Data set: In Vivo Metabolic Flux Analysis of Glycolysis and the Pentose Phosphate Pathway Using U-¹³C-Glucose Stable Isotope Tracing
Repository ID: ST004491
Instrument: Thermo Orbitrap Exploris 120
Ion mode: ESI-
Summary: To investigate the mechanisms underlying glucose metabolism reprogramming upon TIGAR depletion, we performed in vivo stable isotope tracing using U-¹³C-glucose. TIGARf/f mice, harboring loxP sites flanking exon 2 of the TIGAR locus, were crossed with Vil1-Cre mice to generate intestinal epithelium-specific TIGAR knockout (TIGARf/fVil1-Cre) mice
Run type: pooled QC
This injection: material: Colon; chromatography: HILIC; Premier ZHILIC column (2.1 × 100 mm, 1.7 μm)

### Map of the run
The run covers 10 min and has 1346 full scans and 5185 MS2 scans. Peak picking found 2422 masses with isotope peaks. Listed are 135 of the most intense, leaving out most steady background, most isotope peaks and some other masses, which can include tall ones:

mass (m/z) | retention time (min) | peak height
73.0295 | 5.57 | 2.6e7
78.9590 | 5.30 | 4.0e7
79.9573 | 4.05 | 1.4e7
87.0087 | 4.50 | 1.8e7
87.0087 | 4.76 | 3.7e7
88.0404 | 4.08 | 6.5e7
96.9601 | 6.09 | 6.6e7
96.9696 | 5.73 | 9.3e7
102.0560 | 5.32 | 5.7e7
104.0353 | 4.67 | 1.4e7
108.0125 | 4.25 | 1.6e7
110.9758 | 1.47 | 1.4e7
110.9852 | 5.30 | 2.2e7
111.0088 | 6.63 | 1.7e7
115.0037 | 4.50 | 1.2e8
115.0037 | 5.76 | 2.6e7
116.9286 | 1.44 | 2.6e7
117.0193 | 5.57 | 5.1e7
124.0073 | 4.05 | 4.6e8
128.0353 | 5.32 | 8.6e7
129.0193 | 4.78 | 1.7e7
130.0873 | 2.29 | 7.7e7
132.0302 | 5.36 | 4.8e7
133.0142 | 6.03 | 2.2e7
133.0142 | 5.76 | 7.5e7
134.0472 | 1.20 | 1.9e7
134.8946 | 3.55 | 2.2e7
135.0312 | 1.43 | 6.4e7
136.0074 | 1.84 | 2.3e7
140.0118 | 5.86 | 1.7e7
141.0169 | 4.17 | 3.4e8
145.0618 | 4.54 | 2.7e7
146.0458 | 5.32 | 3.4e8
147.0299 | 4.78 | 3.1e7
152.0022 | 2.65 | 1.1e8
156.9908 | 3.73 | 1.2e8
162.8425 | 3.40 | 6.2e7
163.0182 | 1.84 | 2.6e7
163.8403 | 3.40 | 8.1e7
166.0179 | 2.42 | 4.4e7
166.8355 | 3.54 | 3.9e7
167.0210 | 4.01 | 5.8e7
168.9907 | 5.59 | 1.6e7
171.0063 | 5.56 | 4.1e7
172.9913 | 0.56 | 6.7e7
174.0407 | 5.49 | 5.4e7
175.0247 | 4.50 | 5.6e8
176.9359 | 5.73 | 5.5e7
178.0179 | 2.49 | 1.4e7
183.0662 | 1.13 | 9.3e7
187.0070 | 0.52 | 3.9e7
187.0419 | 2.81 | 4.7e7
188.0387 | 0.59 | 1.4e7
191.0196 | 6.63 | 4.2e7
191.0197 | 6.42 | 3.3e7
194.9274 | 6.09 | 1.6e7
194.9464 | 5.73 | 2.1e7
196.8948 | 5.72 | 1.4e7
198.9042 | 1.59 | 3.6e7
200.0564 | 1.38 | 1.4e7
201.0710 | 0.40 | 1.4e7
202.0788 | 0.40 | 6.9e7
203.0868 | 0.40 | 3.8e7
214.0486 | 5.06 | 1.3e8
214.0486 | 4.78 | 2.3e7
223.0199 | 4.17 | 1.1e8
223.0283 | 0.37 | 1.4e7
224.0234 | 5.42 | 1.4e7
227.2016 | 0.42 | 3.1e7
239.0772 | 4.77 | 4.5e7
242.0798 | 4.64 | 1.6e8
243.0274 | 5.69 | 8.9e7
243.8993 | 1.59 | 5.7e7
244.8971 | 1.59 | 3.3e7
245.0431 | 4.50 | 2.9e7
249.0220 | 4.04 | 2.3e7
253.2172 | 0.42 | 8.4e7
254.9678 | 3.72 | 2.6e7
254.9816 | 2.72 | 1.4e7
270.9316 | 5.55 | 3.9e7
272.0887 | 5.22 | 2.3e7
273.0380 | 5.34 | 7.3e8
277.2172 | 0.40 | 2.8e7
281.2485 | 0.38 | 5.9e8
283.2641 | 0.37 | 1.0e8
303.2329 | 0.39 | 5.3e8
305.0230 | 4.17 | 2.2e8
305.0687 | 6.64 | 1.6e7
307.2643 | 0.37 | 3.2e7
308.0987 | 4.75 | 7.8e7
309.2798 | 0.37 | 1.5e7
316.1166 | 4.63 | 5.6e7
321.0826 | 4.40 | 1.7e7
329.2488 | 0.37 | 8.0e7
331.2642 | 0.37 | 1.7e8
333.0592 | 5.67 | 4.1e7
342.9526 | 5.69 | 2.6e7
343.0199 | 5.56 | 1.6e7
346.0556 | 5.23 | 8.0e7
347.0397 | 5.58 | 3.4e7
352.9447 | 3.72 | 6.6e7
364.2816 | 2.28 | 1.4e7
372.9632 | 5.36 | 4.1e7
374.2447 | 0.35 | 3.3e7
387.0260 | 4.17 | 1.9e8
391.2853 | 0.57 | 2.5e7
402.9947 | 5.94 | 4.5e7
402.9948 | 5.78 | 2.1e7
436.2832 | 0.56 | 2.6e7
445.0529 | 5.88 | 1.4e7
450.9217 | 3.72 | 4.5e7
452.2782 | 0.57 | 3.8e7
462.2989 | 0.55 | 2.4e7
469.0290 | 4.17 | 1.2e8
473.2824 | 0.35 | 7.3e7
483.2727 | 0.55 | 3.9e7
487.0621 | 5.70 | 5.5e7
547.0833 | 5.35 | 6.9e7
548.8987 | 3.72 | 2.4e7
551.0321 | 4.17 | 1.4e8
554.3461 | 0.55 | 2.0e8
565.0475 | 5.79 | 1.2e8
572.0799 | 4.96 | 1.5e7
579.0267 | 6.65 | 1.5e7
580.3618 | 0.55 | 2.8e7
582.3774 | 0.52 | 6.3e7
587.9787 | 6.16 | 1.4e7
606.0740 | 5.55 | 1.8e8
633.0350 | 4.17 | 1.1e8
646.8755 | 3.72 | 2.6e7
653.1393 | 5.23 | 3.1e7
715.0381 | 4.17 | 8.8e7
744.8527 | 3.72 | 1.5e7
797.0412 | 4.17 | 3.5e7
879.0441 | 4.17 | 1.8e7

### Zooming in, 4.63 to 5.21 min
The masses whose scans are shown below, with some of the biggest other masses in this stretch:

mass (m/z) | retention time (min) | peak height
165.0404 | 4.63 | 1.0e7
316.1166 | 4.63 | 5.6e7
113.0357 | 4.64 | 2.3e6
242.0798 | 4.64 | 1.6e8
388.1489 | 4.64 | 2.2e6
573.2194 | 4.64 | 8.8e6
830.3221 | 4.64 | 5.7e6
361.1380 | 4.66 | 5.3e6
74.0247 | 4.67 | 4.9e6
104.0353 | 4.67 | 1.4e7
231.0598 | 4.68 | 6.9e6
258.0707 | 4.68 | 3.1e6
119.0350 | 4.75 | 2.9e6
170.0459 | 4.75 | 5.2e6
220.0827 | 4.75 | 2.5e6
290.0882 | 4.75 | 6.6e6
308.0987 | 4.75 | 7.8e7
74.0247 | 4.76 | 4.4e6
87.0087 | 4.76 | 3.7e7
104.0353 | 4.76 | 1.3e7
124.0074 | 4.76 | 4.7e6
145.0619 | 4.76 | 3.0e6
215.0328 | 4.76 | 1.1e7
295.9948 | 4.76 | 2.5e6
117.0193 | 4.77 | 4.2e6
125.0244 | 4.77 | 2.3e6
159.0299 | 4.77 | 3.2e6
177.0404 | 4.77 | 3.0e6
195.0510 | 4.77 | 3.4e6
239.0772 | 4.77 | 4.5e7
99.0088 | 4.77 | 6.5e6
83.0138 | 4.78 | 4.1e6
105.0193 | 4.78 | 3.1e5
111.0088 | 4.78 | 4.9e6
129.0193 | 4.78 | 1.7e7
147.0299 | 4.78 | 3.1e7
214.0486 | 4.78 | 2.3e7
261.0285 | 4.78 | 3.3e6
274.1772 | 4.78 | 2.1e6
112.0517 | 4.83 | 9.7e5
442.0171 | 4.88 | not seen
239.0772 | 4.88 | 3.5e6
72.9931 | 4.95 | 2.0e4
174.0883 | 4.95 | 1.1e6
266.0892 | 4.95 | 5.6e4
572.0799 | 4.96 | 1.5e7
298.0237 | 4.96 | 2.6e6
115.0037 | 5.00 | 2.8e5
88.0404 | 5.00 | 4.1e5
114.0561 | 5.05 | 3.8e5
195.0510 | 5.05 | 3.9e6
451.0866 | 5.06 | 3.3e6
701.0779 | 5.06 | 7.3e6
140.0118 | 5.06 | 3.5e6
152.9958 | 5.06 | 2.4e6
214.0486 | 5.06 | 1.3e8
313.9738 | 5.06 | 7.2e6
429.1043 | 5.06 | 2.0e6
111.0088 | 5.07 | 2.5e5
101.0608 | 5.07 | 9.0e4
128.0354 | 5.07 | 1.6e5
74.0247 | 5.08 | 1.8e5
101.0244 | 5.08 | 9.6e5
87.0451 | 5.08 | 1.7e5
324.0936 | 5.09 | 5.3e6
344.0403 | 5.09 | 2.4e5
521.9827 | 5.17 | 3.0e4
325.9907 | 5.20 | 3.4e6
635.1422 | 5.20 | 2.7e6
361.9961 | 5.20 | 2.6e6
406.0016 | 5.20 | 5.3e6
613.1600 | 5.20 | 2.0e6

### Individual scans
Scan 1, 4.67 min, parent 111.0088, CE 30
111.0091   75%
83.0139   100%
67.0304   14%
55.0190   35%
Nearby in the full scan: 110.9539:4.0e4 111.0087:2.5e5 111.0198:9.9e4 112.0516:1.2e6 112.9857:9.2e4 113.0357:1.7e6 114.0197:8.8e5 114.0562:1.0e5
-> Composition C5H3O3-; not identified further. May be an in-source fragment. (p = 1.00).
Annotated peaks:
111.0091 = precursor
83.0139 = C4H3O2- loss of CO
55.0190 = C3H3O- loss of C2O2

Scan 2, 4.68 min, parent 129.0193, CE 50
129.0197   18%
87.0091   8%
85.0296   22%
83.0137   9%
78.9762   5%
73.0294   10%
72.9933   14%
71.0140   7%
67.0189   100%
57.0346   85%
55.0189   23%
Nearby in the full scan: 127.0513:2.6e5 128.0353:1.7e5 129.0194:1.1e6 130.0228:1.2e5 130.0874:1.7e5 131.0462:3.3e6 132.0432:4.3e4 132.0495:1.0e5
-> Composition C5H5O4-; not identified further. (p = 1.00).
Annotated peaks:
129.0197 = precursor
87.0091 = C3H3O3- loss of C2H2O
85.0296 = C4H5O2- loss of CO2
83.0137 = C4H3O2- loss of CH2O2
73.0294 = C3H5O2- loss of C2O2
72.9933 = C2HO3- loss of C3H4O
71.0140 = C3H3O2- loss of C2H2O2
67.0189 = C4H3O- loss of CH2O3
57.0346 = C3H5O- loss of C2O3
55.0189 = C3H3O- loss of C2H2O3

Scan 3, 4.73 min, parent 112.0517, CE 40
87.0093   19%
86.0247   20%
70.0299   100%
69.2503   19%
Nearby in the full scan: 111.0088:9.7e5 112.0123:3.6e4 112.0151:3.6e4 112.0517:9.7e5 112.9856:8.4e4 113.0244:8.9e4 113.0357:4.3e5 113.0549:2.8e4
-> C4H6N3O-; most likely C4H7N3O as [M-H]-. No structure assigned. (p = 0.86).
Annotated peaks:
70.0299 = C3H4NO- loss of CH2N2

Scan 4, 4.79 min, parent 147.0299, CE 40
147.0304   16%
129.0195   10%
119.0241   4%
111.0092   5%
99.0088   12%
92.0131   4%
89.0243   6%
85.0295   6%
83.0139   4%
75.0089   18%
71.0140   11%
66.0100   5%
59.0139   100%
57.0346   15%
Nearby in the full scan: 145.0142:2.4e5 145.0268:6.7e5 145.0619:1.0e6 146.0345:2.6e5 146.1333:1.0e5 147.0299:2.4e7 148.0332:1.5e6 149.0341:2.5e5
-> Composition C5H7O5-; not identified further. (p = 1.00).
Annotated peaks:
147.0304 = precursor
129.0195 = C5H5O4- loss of H2O
111.0092 = C5H3O3- loss of 2 H2O
99.0088 = C4H3O3- loss of CH4O2
89.0243 = C3H5O3- loss of C2H2O2
85.0295 = C4H5O2- loss of CH2O3
75.0089 = C2H3O3- loss of C3H4O2
71.0140 = C3H3O2- loss of C2H4O3
59.0139 = C2H3O2- loss of C3H4O3
57.0346 = C3H5O- loss of C2H2O4

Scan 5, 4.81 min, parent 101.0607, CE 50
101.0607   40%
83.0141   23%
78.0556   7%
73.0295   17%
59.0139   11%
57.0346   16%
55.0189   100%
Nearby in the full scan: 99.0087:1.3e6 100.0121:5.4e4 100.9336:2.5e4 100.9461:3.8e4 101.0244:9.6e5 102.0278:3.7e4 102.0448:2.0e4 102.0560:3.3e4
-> [M-H]- of C5H10O2; best candidate, uncertain: Ethyl propionate, CCOC(=O)CC. (p = 0.63) The spectrum may be mixed.
Annotated peaks:
101.0607 = precursor
73.0295 = C3H5O2- loss of C2H4
59.0139 = C2H3O2- loss of C3H6
57.0346 = C3H5O- loss of C2H4O
55.0189 = C3H3O- loss of C2H6O
Candidates for C5H10O2 [M-H]-, with the chance of each:
0.63 Ethyl propionate, CCOC(=O)CC
0.04 2-methylbutanoate, CCC(C)C(=O)O
0.33 something else

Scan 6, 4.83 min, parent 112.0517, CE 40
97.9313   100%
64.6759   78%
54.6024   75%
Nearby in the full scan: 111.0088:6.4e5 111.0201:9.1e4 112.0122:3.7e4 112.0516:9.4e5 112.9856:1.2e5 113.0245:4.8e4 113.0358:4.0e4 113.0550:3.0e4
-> Composition C4H6N3O-; not identified further. This scan alone may not settle the call. Some main peaks are unassigned, so the spectrum may be mixed.

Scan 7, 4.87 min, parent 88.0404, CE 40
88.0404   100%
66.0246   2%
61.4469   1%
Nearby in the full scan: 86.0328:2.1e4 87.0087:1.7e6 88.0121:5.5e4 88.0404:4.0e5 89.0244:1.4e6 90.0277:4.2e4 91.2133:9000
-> Composition C3H6NO2-; not identified further. This scan alone may not settle the call.

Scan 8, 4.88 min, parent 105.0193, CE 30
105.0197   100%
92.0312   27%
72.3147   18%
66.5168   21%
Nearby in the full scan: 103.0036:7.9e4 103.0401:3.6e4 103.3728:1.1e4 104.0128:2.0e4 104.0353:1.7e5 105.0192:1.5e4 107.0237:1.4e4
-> Composition C3H5O4-; not identified further. This scan alone may not settle the call.

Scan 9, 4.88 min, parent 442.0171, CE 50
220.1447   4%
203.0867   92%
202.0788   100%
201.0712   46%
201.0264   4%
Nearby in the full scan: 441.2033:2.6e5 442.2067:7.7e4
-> Probably not a sample metabolite as such: copper adduct ion, CuC14H19O12-. (p = 0.54)

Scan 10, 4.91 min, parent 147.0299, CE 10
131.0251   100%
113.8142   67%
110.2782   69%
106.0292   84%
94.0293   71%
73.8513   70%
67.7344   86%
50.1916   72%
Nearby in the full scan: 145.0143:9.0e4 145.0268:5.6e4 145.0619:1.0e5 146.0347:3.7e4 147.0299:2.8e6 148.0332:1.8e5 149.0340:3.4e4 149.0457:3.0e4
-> Tentative composition C5H7O5-. Some main peaks are unassigned, so the spectrum may be mixed.

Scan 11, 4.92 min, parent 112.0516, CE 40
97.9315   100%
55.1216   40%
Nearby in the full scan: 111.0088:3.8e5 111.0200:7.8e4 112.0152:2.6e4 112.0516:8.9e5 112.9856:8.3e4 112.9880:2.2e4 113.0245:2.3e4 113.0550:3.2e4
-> Composition C4H6N3O-; not identified further. This scan alone may not settle the call. Some main peaks are unassigned, so the spectrum may be mixed.

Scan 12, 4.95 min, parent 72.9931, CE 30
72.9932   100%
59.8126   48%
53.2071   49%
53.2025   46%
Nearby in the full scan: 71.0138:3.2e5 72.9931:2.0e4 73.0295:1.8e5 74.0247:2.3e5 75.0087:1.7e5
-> Composition C2HO3-; not identified further. Another ion of the same compound would help confirm this. The spectrum may be mixed.

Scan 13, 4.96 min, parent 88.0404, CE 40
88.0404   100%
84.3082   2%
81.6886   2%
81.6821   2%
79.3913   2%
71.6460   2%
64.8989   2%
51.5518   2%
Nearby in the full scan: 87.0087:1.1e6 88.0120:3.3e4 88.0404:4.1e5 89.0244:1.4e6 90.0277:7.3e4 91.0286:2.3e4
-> Composition C3H6NO2-; not identified further. This scan alone may not settle the call.

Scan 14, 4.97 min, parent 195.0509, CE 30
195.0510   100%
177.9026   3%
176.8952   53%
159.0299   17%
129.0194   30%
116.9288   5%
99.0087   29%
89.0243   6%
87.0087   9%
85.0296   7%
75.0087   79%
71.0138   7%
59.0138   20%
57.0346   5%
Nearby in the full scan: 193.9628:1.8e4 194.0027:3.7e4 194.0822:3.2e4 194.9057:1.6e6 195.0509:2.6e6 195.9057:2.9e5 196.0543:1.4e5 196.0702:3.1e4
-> Level 3: C6H12O7 | [M-H]- | Gluconic acid or isomer | O=C(O)C(O)C(O)C(O)C(O)CO. Class: Organic oxygen compounds > Organooxygen compounds.
Annotated peaks:
195.0510 = precursor
159.0299 = C6H7O5- loss of 2 H2O
129.0194 = C5H5O4-
99.0087 = C4H3O3-
89.0243 = C3H5O3-
87.0087 = C3H3O3-
85.0296 = C4H5O2-
75.0087 = C2H3O3-
71.0138 = C3H3O2-
59.0138 = C2H3O2-
57.0346 = C3H5O-

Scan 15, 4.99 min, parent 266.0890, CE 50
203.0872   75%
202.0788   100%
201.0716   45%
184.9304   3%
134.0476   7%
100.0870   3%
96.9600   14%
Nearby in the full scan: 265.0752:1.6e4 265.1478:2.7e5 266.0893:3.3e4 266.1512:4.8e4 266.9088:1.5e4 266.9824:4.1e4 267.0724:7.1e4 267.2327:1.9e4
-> Tentative composition C10H12N5O4-. Some main peaks are unassigned, so the spectrum may be mixed. The spectrum may be mixed.

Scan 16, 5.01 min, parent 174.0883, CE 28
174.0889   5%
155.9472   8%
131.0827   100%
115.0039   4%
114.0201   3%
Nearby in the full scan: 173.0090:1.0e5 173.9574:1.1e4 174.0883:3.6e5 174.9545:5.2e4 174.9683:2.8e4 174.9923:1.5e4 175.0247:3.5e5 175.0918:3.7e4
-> C6H12N3O3-; most likely C6H13N3O3 as [M-H]-. No structure assigned. (p = 0.97).
Annotated peaks:
174.0889 = precursor
131.0827 = C5H11N2O2- loss of HNCO
Candidates for C6H13N3O3 [M-H]-, with the chance of each:
0.16 Citrulline, NC(=O)NCCCC(N)C(=O)O
0.04 5-amino-2-(carbamoylamino)pentanoic acid, NCCCC(NC(N)=O)C(=O)O
0.80 something else

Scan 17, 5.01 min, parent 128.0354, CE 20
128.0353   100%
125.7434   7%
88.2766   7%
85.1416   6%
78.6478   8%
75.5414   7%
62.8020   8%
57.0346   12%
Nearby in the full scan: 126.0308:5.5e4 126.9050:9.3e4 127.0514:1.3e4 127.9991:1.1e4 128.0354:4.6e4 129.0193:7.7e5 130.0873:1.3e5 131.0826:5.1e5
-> Composition C5H6NO3-; not identified further. This scan alone may not settle the call.

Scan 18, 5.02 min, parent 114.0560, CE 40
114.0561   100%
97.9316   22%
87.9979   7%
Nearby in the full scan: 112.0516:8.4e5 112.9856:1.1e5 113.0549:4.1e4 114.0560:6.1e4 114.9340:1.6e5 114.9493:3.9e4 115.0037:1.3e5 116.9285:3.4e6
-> Composition C5H8NO2-; not identified further. This scan alone may not settle the call.

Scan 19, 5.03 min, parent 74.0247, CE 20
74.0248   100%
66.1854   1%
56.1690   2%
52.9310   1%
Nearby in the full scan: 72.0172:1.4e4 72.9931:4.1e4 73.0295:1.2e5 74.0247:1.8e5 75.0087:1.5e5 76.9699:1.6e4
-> Composition C2H4NO2-; not identified further. May be an in-source fragment.

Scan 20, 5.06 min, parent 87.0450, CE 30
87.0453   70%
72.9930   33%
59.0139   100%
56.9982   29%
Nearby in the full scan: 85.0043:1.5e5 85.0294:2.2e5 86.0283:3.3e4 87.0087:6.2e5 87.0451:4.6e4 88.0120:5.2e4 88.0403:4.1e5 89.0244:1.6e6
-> C4H7O2-; most likely C4H8O2 as [M-H]-. No structure assigned. (p = 0.96).
Annotated peaks:
87.0453 = precursor
59.0139 = C2H3O2- loss of C2H4
56.9982 = C2HO2- loss of C2H6
Candidates for C4H8O2 [M-H]-, with the chance of each:
0.21 butyrate, CCCC(=O)O
0.11 isobutanoate, CC(C)C(=O)O
0.03 Ethyl acetate, CCOC(C)=O
0.65 something else

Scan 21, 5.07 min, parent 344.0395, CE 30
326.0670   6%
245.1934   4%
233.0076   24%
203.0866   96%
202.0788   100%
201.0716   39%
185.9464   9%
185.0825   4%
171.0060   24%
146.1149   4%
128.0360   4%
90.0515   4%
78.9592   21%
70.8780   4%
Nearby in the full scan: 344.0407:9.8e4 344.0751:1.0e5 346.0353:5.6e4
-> Candidate ion formulas, none certain: C17H11FNO4S- 0.10. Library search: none. The spectrum may be mixed.

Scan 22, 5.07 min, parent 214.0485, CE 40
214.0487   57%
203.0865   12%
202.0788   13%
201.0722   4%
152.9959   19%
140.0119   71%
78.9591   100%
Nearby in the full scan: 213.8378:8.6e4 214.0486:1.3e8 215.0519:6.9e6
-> Composition C5H13NO6P-; not identified further. (p = 1.00). Likely class: Glycerophospholipids.
Annotated peaks:
214.0487 = precursor
152.9959 = C3H6O5P- loss of C2H7NO
140.0119 = C2H7NO4P- loss of C3H6O2
78.9591 = O3P-

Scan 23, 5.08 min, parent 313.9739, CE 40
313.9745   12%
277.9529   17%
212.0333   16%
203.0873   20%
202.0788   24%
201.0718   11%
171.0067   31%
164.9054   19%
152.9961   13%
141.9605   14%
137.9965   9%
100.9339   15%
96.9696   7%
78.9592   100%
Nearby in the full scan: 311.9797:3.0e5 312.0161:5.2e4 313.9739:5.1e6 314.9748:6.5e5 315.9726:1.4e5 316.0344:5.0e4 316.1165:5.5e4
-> Likely inorganic or metal-containing ion. (p = 0.80)

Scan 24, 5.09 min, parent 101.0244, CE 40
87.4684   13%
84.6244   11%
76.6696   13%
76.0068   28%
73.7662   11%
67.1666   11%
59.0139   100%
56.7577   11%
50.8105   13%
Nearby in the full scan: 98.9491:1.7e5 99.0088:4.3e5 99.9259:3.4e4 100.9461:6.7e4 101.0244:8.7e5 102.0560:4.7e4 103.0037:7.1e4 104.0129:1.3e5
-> Tentative composition C4H5O3-. May be an in-source fragment. Some main peaks are unassigned, so the spectrum may be mixed.

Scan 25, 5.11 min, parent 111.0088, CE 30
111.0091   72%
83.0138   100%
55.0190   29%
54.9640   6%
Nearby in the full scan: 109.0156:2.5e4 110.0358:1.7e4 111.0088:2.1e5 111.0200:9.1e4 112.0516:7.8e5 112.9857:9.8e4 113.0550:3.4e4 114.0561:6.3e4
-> Composition C5H3O3-; not identified further. May be an in-source fragment. (p = 1.00).
Annotated peaks:
111.0091 = precursor
83.0138 = C4H3O2- loss of CO
55.0190 = C3H3O- loss of C2O2

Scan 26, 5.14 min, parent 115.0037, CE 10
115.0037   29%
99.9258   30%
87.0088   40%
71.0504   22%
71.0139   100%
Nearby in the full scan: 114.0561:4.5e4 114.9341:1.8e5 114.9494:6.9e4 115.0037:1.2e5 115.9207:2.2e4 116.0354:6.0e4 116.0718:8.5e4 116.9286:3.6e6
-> C4H3O4-; most likely C4H4O4 as [M-H]-. No structure assigned. (p = 0.92).
Annotated peaks:
115.0037 = precursor
87.0088 = C3H3O3- loss of CO
71.0139 = C3H3O2- loss of CO2
Candidates for C4H4O4 [M-H]-, with the chance of each:
0.05 3,5-Dihydroxyfuran-2(5H)-one, O=C1OC(O)C=C1O
0.05 Formylpyruvate, O=CCC(=O)C(=O)O
0.03 3-hydroxy-2-oxobut-3-enoic acid, C=C(O)C(=O)C(=O)O (in silico)
0.87 something else

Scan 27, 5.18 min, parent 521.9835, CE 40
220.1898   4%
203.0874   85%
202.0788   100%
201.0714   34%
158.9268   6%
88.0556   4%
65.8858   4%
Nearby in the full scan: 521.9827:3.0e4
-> Composition C10H15N5O14P3-; not identified further.

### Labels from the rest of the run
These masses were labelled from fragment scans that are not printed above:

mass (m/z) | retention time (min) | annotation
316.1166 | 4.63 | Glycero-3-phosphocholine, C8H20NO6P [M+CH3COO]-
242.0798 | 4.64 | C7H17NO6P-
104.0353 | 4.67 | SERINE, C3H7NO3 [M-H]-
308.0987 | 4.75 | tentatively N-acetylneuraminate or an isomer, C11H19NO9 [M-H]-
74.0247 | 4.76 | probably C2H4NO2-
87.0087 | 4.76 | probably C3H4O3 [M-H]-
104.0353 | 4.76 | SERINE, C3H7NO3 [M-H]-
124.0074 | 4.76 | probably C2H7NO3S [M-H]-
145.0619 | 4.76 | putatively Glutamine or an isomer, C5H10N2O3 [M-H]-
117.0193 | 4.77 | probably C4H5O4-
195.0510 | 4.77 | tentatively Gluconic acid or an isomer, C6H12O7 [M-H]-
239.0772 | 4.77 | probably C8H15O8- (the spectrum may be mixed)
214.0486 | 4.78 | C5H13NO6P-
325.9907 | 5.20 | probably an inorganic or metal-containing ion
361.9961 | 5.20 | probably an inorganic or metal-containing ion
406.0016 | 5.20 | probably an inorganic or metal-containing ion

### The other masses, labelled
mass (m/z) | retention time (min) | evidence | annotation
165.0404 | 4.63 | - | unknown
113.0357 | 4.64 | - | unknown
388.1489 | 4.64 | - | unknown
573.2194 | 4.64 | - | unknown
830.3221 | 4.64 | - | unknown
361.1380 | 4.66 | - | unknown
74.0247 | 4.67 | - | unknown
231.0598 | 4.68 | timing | probably [2M+Na-2H]- of the molecule that gives 104.0353 (SERINE)
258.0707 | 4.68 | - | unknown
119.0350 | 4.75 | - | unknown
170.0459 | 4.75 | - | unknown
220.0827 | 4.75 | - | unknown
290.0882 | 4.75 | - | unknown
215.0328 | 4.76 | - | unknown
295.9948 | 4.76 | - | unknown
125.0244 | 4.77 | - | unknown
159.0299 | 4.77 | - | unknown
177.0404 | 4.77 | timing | probably [M-H-H2O]- of the molecule that gives 195.0510 (tentatively Gluconic acid or an isomer)
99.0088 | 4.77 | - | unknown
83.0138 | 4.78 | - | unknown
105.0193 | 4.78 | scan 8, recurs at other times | probably C3H5O4- (perhaps background, or a peak's tail)
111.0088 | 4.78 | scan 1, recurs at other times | C5H3O3- (perhaps background, or a peak's tail)
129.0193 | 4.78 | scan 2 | C5H5O4-
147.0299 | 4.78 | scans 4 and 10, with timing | probably [M+CH3COO]- of the molecule that gives 87.0087 (C3H4O3)
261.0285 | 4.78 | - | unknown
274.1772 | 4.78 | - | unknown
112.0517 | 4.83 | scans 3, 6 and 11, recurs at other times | probably C4H7N3O [M-H]- (perhaps background, or a peak's tail)
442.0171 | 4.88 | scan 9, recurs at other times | probably a copper adduct ion (not in the survey scan, so doubtful) (perhaps background, or a peak's tail)
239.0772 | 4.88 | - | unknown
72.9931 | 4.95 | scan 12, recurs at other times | probably C2HO3- (the spectrum may be mixed) (perhaps background, or a peak's tail)
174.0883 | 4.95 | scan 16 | probably C6H13N3O3 [M-H]-
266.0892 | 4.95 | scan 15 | tentatively C10H12N5O4- (the spectrum may be mixed)
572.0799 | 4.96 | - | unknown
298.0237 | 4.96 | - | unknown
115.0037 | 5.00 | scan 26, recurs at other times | probably C4H4O4 [M-H]- (perhaps background, or a peak's tail)
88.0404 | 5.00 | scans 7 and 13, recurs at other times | probably C3H6NO2- (perhaps background, or a peak's tail)
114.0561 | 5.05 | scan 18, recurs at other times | probably C5H8NO2- (perhaps background, or a peak's tail)
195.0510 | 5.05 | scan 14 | tentatively Gluconic acid or an isomer, C6H12O7 [M-H]-
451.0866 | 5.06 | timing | probably [2M+Na-2H]- of the molecule that gives 214.0486 (C5H14NO6P)
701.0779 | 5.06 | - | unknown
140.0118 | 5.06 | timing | probably an in-source fragment of the molecule that gives 214.0486 (C5H14NO6P)
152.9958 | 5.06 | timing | probably an in-source fragment of the molecule that gives 214.0486 (C5H14NO6P)
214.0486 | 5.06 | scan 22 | C5H13NO6P-, which with 429.1043, 451.0866, 140.0118 and 152.9958 fits [M-H]- of C5H14NO6P
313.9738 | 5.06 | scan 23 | probably an inorganic or metal-containing ion
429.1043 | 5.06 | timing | probably [2M-H]- of the molecule that gives 214.0486 (C5H14NO6P)
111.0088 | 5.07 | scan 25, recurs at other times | C5H3O3- (perhaps background, or a peak's tail)
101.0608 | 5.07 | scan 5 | tentatively Ethyl propionate, C5H10O2 [M-H]- (the spectrum may be mixed)
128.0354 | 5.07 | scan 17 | probably C5H6NO3-
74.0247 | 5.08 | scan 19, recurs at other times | probably C2H4NO2- (perhaps background, or a peak's tail)
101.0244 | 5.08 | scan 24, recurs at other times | tentatively C4H5O3- (the spectrum may be mixed) (perhaps background, or a peak's tail)
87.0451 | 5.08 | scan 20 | probably C4H8O2 [M-H]-
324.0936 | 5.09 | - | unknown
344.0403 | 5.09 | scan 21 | unknown
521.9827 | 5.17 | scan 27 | probably C10H15N5O14P3-
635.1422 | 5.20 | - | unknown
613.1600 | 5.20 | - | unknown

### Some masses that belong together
- At 4.67 min, 2 masses probably come from one molecule, SERINE (C3H7NO3): 104.0353 [M-H]- and 231.0598 [2M+Na-2H]-.
- At 4.76 min, 2 masses probably come from one molecule, C3H4O3: 87.0087 [M-H]- and 147.0299 [M+CH3COO]-.
- At 4.77 min, 2 masses probably come from one molecule, tentatively Gluconic acid or an isomer (C6H12O7): 195.0510 [M-H]- and 177.0404 [M-H-H2O]-.
- At 5.06 min, 5 masses probably come from one molecule, C5H14NO6P: 214.0486 [M-H]-, 429.1043 [2M-H]-, 451.0866 [2M+Na-2H]-, 140.0118 fragment and 152.9958 fragment.